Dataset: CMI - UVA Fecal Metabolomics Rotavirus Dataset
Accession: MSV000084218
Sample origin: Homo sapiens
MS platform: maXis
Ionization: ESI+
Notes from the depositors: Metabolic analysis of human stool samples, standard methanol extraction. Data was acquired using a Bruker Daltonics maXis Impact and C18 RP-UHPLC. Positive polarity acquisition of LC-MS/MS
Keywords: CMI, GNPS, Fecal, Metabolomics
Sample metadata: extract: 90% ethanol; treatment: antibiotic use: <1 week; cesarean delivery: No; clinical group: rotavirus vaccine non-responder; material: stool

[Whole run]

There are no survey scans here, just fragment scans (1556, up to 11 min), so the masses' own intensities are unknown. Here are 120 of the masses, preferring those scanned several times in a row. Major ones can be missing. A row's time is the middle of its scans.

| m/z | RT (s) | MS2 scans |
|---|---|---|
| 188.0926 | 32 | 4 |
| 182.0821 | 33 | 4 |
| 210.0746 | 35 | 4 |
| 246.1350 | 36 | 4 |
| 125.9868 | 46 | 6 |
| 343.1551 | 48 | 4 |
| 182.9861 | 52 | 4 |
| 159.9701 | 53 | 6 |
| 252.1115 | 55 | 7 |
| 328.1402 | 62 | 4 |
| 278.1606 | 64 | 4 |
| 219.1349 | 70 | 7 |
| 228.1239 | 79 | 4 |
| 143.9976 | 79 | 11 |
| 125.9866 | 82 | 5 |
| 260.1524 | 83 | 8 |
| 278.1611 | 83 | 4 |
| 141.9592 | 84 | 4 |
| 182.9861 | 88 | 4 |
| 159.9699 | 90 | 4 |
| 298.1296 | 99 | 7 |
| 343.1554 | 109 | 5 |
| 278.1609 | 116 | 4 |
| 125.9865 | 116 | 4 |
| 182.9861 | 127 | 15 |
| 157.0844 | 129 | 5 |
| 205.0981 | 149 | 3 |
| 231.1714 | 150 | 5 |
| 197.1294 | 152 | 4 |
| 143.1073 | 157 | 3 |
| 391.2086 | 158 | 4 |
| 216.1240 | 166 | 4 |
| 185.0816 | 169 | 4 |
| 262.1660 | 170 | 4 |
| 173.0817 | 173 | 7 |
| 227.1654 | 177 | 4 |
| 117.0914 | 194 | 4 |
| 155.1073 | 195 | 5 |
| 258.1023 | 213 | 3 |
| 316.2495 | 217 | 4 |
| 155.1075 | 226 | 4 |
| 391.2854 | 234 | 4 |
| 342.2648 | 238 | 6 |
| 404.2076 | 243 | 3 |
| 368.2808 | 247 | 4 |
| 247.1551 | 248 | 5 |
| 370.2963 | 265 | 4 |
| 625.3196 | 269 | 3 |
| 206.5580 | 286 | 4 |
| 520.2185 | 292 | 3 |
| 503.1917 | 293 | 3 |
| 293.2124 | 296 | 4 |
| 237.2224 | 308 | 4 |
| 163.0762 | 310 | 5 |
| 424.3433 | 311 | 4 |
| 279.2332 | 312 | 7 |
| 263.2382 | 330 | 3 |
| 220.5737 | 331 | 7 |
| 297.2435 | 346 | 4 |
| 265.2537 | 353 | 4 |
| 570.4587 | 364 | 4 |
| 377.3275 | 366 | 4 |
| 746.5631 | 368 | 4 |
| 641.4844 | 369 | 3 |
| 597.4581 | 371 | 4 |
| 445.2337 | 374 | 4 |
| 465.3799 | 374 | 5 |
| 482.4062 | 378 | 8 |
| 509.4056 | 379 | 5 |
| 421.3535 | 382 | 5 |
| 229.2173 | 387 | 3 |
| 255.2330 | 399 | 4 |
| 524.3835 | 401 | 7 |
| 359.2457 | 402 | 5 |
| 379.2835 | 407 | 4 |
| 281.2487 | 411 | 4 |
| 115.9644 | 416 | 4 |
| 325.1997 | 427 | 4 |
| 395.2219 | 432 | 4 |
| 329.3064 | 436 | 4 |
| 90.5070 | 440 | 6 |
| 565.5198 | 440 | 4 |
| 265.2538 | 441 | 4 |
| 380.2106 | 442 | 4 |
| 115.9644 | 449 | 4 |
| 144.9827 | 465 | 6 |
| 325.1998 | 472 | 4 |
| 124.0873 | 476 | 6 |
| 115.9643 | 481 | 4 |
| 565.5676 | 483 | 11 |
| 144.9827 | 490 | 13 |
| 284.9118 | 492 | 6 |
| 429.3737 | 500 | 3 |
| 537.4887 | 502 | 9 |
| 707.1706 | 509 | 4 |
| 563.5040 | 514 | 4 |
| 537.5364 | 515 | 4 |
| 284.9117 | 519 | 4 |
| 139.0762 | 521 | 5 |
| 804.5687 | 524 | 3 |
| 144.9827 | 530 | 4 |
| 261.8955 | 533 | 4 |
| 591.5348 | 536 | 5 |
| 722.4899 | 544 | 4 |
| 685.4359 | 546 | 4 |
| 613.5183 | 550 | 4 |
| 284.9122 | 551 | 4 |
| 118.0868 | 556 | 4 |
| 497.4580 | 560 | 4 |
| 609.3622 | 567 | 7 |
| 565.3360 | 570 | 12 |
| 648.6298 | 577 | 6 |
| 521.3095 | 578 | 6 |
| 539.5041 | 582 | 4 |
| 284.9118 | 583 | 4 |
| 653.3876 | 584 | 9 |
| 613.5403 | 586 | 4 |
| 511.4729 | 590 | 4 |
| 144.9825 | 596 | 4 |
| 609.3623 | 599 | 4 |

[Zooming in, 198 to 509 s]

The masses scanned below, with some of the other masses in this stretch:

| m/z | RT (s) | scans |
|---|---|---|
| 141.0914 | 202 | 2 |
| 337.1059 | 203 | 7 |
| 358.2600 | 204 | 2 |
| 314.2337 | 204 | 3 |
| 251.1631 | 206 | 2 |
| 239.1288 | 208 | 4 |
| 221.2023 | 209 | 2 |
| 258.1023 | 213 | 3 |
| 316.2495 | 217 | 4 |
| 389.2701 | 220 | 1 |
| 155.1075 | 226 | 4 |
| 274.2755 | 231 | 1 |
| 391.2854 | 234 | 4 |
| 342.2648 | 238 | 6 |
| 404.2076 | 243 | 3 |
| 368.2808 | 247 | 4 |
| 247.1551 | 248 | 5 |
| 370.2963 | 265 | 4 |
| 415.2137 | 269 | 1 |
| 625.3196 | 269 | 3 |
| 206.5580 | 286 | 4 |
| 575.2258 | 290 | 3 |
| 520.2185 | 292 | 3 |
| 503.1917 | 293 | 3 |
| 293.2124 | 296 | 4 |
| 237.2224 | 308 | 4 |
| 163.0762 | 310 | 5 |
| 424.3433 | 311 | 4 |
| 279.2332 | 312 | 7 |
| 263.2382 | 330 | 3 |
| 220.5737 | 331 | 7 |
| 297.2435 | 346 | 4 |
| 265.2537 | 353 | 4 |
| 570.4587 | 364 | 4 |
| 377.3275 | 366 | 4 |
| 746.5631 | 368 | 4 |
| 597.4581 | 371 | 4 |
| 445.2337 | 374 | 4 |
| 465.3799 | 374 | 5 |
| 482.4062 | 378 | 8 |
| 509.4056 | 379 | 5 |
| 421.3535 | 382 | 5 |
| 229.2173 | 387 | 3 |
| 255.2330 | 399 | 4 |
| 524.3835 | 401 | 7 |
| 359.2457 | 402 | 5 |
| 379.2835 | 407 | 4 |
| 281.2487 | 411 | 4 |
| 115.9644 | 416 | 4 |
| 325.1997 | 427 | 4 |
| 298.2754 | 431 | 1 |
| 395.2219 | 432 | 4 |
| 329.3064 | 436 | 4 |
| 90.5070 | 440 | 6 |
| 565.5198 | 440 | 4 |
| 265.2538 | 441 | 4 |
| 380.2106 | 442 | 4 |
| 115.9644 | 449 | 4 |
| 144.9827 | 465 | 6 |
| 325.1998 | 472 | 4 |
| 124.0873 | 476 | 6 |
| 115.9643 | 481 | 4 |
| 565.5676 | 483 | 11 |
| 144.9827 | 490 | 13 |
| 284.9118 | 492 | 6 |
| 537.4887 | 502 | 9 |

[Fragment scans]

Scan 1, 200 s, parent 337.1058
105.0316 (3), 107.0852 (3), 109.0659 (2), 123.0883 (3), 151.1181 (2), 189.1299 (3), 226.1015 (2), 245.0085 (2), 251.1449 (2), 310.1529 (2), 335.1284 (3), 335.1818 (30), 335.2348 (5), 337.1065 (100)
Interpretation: The ion is C18H18NaO5+. Another ion of the same compound would help confirm this.

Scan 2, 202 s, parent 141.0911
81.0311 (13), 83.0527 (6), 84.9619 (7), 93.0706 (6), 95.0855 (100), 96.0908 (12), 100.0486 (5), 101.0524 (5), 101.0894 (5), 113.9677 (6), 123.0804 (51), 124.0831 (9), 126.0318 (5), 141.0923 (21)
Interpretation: Formula candidates: C8H13O2+ 0.92. If C8H13O2+: peaks explained: 123.0804 C8H11O+, 95.0855 C7H11+, 93.0706 C7H9+. Neutral losses: H2O to 123.0804, CH2O2 to 95.0855.

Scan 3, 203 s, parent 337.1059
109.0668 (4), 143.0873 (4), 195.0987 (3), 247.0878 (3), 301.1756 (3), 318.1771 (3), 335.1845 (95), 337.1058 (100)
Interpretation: Best ion formula, uncertain: C18H18NaO5+. Another ion of the same compound would help confirm this.

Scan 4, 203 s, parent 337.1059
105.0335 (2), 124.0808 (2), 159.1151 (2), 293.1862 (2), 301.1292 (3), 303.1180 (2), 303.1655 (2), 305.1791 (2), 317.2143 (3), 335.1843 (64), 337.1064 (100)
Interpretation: The ion is C18H18NaO5+. Another ion of the same compound would help confirm this.

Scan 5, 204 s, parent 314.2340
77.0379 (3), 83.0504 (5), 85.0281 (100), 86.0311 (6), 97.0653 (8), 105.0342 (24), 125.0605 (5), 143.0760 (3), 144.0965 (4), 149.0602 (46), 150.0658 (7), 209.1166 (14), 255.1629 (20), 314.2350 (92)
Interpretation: Formula candidates: C17H32NO4+ 0.62. If C17H32NO4+: fragment formulas: 149.0602 C9H9O2+, 125.0605 C7H9O2+, 105.0342 C7H5O+, 97.0653 C6H9O+, 85.0281 C4H5O2+.

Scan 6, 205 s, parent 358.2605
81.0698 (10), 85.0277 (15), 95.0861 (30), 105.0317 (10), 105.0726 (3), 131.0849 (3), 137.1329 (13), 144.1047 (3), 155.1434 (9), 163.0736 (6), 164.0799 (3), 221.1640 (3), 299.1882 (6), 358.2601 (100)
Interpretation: Best ion formula, uncertain: C19H36NO5+. This scan alone may not settle the call. Confidence 0.85.
Fragment ions: 81.0698 C6H9+ | 85.0277 C4H5O2+ | 95.0861 C7H11+ | 131.0849 C10H11+ | 137.1329 C10H17+ | 155.1434 C10H19O+

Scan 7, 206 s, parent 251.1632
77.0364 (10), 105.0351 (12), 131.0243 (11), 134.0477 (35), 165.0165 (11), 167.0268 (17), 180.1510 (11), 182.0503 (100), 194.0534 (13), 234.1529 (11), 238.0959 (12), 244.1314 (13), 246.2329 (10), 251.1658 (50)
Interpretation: No confident match or formula.

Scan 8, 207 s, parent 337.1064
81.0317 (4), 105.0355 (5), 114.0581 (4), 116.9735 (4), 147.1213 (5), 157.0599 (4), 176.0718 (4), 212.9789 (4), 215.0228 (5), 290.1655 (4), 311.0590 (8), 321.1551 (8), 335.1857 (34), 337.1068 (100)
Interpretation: The ion is C18H18NaO5+. Another ion of the same compound would help confirm this.

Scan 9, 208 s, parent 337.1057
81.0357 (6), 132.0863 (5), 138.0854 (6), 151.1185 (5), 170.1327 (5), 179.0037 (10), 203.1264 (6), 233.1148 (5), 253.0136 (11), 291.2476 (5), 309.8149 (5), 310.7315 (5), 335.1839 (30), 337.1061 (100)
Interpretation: The ion is C18H18NaO5+. Another ion of the same compound would help confirm this.

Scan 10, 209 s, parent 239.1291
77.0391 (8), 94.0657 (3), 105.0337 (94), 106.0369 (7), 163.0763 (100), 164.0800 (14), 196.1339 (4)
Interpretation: Ion C13H19O4+, likely [M+H]+ of C13H18O4; structure open. Confidence 0.92. Class: Benzene and substituted derivatives. This scan alone may not settle the call.
Chance of each structure for C13H18O4 [M+H]+: 1-(2-hydroxypropoxy)propan-2-yl benzoate, CC(O)COCC(C)OC(=O)c1ccccc1 (17%) | 1-(1-hydroxypropan-2-yloxy)propan-2-yl benzoate, CC(CO)OCC(C)OC(=O)c1ccccc1 (8%) | 2-(2-hydroxypropoxy)propyl benzoate, CC(O)COC(C)COC(=O)c1ccccc1 (8%) | 3-(3-hydroxypropoxy)propyl benzoate, O=C(OCCCOCCCO)c1ccccc1 (5%) | 2-(1-hydroxypropan-2-yloxy)propyl benzoate, CC(CO)OC(C)COC(=O)c1ccccc1 (4%) | other (58%)
Fragment ions: 77.0391 C6H5+ | 105.0337 C7H5O+ | 163.0763 C10H11O2+ (C3H8O2 lost)

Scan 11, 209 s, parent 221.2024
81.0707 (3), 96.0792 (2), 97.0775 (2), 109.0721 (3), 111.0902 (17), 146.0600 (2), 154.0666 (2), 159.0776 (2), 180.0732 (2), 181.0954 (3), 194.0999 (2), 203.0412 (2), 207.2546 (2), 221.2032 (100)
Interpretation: No confident match or formula.

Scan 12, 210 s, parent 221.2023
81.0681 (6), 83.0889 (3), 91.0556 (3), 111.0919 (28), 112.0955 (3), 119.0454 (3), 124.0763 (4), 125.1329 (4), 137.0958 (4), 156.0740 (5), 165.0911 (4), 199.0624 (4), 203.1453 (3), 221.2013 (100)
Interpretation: Best ion formula, uncertain: C14H25N2+.

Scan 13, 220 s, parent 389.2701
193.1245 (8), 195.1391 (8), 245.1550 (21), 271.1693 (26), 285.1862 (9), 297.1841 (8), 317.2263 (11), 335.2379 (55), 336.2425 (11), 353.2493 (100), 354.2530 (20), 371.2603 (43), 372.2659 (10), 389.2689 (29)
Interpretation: The ion is C24H37O4+.

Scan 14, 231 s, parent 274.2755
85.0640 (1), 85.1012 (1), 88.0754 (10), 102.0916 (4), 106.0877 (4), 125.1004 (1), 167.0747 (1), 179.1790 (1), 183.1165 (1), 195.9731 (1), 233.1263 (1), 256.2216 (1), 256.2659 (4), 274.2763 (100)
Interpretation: Fragments with one fitting formula: 102.0916 C5H12NO+, 88.0754 C4H10NO+, 85.1012 C6H13+.

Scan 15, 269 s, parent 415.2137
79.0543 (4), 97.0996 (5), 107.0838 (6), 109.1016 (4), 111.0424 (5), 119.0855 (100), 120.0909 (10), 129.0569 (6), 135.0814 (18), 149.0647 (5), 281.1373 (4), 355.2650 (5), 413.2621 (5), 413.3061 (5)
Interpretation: Best ion formula, uncertain: C24H31O6+. Confidence 0.55.
Fragment ions: 79.0543 C6H7+ | 109.1016 C8H13+ | 119.0855 C9H11+ | 135.0814 C9H11O+

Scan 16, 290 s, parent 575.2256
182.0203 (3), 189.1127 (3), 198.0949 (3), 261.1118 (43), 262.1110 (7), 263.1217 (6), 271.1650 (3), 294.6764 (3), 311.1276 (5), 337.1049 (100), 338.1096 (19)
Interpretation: Best ion formula, uncertain: C31H36NaO9+. Confidence 0.60.
Fragment ions: 261.1118 C15H17O4+ | 311.1276 C19H19O4+ | 337.1049 C18H18NaO5+

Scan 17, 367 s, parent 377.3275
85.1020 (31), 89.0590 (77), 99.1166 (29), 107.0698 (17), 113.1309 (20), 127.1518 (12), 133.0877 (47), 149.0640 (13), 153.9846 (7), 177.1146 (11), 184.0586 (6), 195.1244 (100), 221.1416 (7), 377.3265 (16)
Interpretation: Fragments with one fitting formula: 107.0698 C4H11O3+, 99.1166 C7H15+.

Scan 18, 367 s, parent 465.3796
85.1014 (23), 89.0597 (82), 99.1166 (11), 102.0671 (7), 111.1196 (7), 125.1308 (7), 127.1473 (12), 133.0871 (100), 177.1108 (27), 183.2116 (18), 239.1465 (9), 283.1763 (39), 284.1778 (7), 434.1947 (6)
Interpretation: Ion C25H53O7+, likely [M+H]+ of C25H52O7; structure open. This scan alone may not settle the call. Confidence 0.91.
Fragment ions: 85.1014 C6H13+ | 99.1166 C7H15+ | 127.1473 C9H19+ | 183.2116 C13H27+ | 283.1763 C12H27O7+

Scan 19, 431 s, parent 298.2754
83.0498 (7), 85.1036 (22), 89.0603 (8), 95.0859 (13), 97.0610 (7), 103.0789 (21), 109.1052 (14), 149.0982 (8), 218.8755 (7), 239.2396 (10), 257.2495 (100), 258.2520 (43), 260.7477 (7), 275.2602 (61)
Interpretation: Fragments with one fitting formula: 95.0859 C7H11+, 89.0603 C4H9O2+, 83.0498 C5H7O+.

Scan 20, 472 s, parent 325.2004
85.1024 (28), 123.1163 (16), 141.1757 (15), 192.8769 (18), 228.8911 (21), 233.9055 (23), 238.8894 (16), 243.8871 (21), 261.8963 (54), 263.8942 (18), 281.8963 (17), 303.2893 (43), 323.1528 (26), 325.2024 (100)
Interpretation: No annotation.

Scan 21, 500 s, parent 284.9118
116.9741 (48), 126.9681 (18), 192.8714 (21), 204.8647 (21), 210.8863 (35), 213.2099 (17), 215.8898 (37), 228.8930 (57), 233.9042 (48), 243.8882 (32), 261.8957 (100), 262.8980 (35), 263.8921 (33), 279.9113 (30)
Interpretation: Likely inorganic or metal-containing ion. Confidence 0.65.

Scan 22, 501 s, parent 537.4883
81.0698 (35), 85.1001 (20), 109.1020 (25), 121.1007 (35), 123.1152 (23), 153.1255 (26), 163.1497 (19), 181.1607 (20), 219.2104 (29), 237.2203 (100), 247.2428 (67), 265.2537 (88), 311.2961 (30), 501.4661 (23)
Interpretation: The ion is C34H65O4+.

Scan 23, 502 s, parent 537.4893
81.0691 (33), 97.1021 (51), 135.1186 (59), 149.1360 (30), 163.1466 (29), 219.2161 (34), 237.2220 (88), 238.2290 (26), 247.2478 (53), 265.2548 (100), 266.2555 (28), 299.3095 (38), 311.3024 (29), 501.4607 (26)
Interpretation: The ion is C34H65O4+. This scan alone may not settle the call.

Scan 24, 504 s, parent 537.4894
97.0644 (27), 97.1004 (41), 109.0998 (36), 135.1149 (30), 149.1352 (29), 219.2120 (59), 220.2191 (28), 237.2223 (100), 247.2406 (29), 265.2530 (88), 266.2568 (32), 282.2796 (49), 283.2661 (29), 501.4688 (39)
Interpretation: The ion is C34H65O4+. This scan alone may not settle the call. Confidence 0.96.
Fragment ions: 97.0644 C6H9O+ | 97.1004 C7H13+ | 219.2120 C16H27+ | 237.2223 C16H29O+ | 265.2530 C18H33O+ | 501.4688 C34H61O2+ (2 H2O lost)

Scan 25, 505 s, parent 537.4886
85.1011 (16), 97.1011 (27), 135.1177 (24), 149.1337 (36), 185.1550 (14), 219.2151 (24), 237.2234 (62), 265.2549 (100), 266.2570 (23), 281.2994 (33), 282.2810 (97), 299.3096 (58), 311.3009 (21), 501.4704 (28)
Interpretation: The ion is C34H65O4+. This scan alone may not settle the call.

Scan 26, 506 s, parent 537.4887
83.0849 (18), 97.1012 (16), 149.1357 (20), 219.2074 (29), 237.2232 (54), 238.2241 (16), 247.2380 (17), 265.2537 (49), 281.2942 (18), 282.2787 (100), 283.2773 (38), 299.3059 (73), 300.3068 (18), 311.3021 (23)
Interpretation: The ion is C34H65O4+. Much of the strong signal is not assigned to this ion.

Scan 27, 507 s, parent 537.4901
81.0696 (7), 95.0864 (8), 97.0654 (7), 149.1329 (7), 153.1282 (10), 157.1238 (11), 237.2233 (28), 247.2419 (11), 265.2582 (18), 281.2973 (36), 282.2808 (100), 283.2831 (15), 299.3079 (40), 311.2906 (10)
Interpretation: The ion is C34H65O4+. This scan alone may not settle the call. Much of the strong signal is not assigned to this ion.

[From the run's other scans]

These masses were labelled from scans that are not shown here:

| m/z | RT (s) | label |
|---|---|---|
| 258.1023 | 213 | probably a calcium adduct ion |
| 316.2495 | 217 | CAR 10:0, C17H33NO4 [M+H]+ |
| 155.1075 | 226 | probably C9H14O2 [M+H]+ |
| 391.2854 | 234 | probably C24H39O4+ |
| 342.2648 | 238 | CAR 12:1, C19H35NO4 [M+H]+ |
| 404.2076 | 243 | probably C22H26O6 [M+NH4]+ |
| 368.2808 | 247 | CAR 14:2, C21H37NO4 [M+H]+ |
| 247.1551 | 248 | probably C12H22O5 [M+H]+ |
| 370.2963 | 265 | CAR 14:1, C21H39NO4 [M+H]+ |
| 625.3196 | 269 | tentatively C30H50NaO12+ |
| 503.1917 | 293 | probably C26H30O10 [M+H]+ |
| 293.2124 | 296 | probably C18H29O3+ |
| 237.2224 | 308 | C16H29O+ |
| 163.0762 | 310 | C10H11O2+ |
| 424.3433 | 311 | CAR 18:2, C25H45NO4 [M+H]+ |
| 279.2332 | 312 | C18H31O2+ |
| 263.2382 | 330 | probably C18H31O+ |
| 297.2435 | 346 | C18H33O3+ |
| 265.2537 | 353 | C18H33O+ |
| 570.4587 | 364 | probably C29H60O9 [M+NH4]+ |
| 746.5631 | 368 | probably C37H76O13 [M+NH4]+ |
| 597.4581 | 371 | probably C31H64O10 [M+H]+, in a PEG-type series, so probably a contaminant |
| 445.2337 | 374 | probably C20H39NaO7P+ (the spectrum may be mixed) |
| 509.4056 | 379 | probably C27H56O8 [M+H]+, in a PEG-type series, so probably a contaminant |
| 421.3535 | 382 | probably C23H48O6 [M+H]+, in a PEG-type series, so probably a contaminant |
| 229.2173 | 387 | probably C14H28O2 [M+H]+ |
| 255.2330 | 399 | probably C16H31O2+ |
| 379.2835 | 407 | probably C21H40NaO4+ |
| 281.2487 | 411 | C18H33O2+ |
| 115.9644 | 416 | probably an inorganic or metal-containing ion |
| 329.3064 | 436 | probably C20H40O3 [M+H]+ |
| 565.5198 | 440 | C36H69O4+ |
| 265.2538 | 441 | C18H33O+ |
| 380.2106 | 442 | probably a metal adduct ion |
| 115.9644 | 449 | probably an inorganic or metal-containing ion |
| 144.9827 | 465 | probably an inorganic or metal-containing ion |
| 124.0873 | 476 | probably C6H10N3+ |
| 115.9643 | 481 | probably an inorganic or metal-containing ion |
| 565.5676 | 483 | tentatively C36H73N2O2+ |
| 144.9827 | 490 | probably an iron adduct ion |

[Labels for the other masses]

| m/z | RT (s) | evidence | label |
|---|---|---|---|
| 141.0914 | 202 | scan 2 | no label |
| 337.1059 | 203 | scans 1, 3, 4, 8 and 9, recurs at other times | probably C18H18NaO5+ (perhaps background, or a peak's tail) |
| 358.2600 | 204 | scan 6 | tentatively C19H36NO5+ |
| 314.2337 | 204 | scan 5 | no label |
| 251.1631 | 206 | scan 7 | no label |
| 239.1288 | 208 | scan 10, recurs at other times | probably C13H18O4 [M+H]+ (perhaps background, or a peak's tail) |
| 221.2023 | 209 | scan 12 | tentatively C14H25N2+ |
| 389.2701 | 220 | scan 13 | probably C24H37O4+ |
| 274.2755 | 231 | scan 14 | no label |
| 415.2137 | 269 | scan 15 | tentatively C24H31O6+ |
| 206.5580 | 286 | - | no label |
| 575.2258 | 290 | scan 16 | tentatively C31H36NaO9+ |
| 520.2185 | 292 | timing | probably [M+NH4]+ of the molecule that gives 503.1917 (C26H30O10) |
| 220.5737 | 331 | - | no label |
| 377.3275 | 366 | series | probably a PEG-type polymer or detergent, in a series 44.026 Da apart in neutral mass |
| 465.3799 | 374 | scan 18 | probably C25H52O7 [M+H]+, in a PEG-type series, so probably a contaminant |
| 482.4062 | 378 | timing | probably [M+NH4]+ of the molecule that gives 465.3799 (C25H52O7), in a PEG-type series, so probably a contaminant |
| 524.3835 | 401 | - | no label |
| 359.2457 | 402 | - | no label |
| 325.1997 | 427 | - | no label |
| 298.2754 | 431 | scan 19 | no label |
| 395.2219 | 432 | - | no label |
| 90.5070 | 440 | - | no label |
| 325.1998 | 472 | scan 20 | no label |
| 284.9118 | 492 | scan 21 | probably an inorganic or metal-containing ion |
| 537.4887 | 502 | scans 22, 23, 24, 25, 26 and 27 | probably C34H65O4+ |

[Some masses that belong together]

- At 293 s, 2 masses probably come from one molecule, C26H30O10: 503.1917 [M+H]+ and 520.2185 [M+NH4]+.
- At 374 s, 2 masses probably come from one molecule, C25H52O7, in a PEG-type series, so probably a contaminant: 465.3799 [M+H]+ and 482.4062 [M+NH4]+.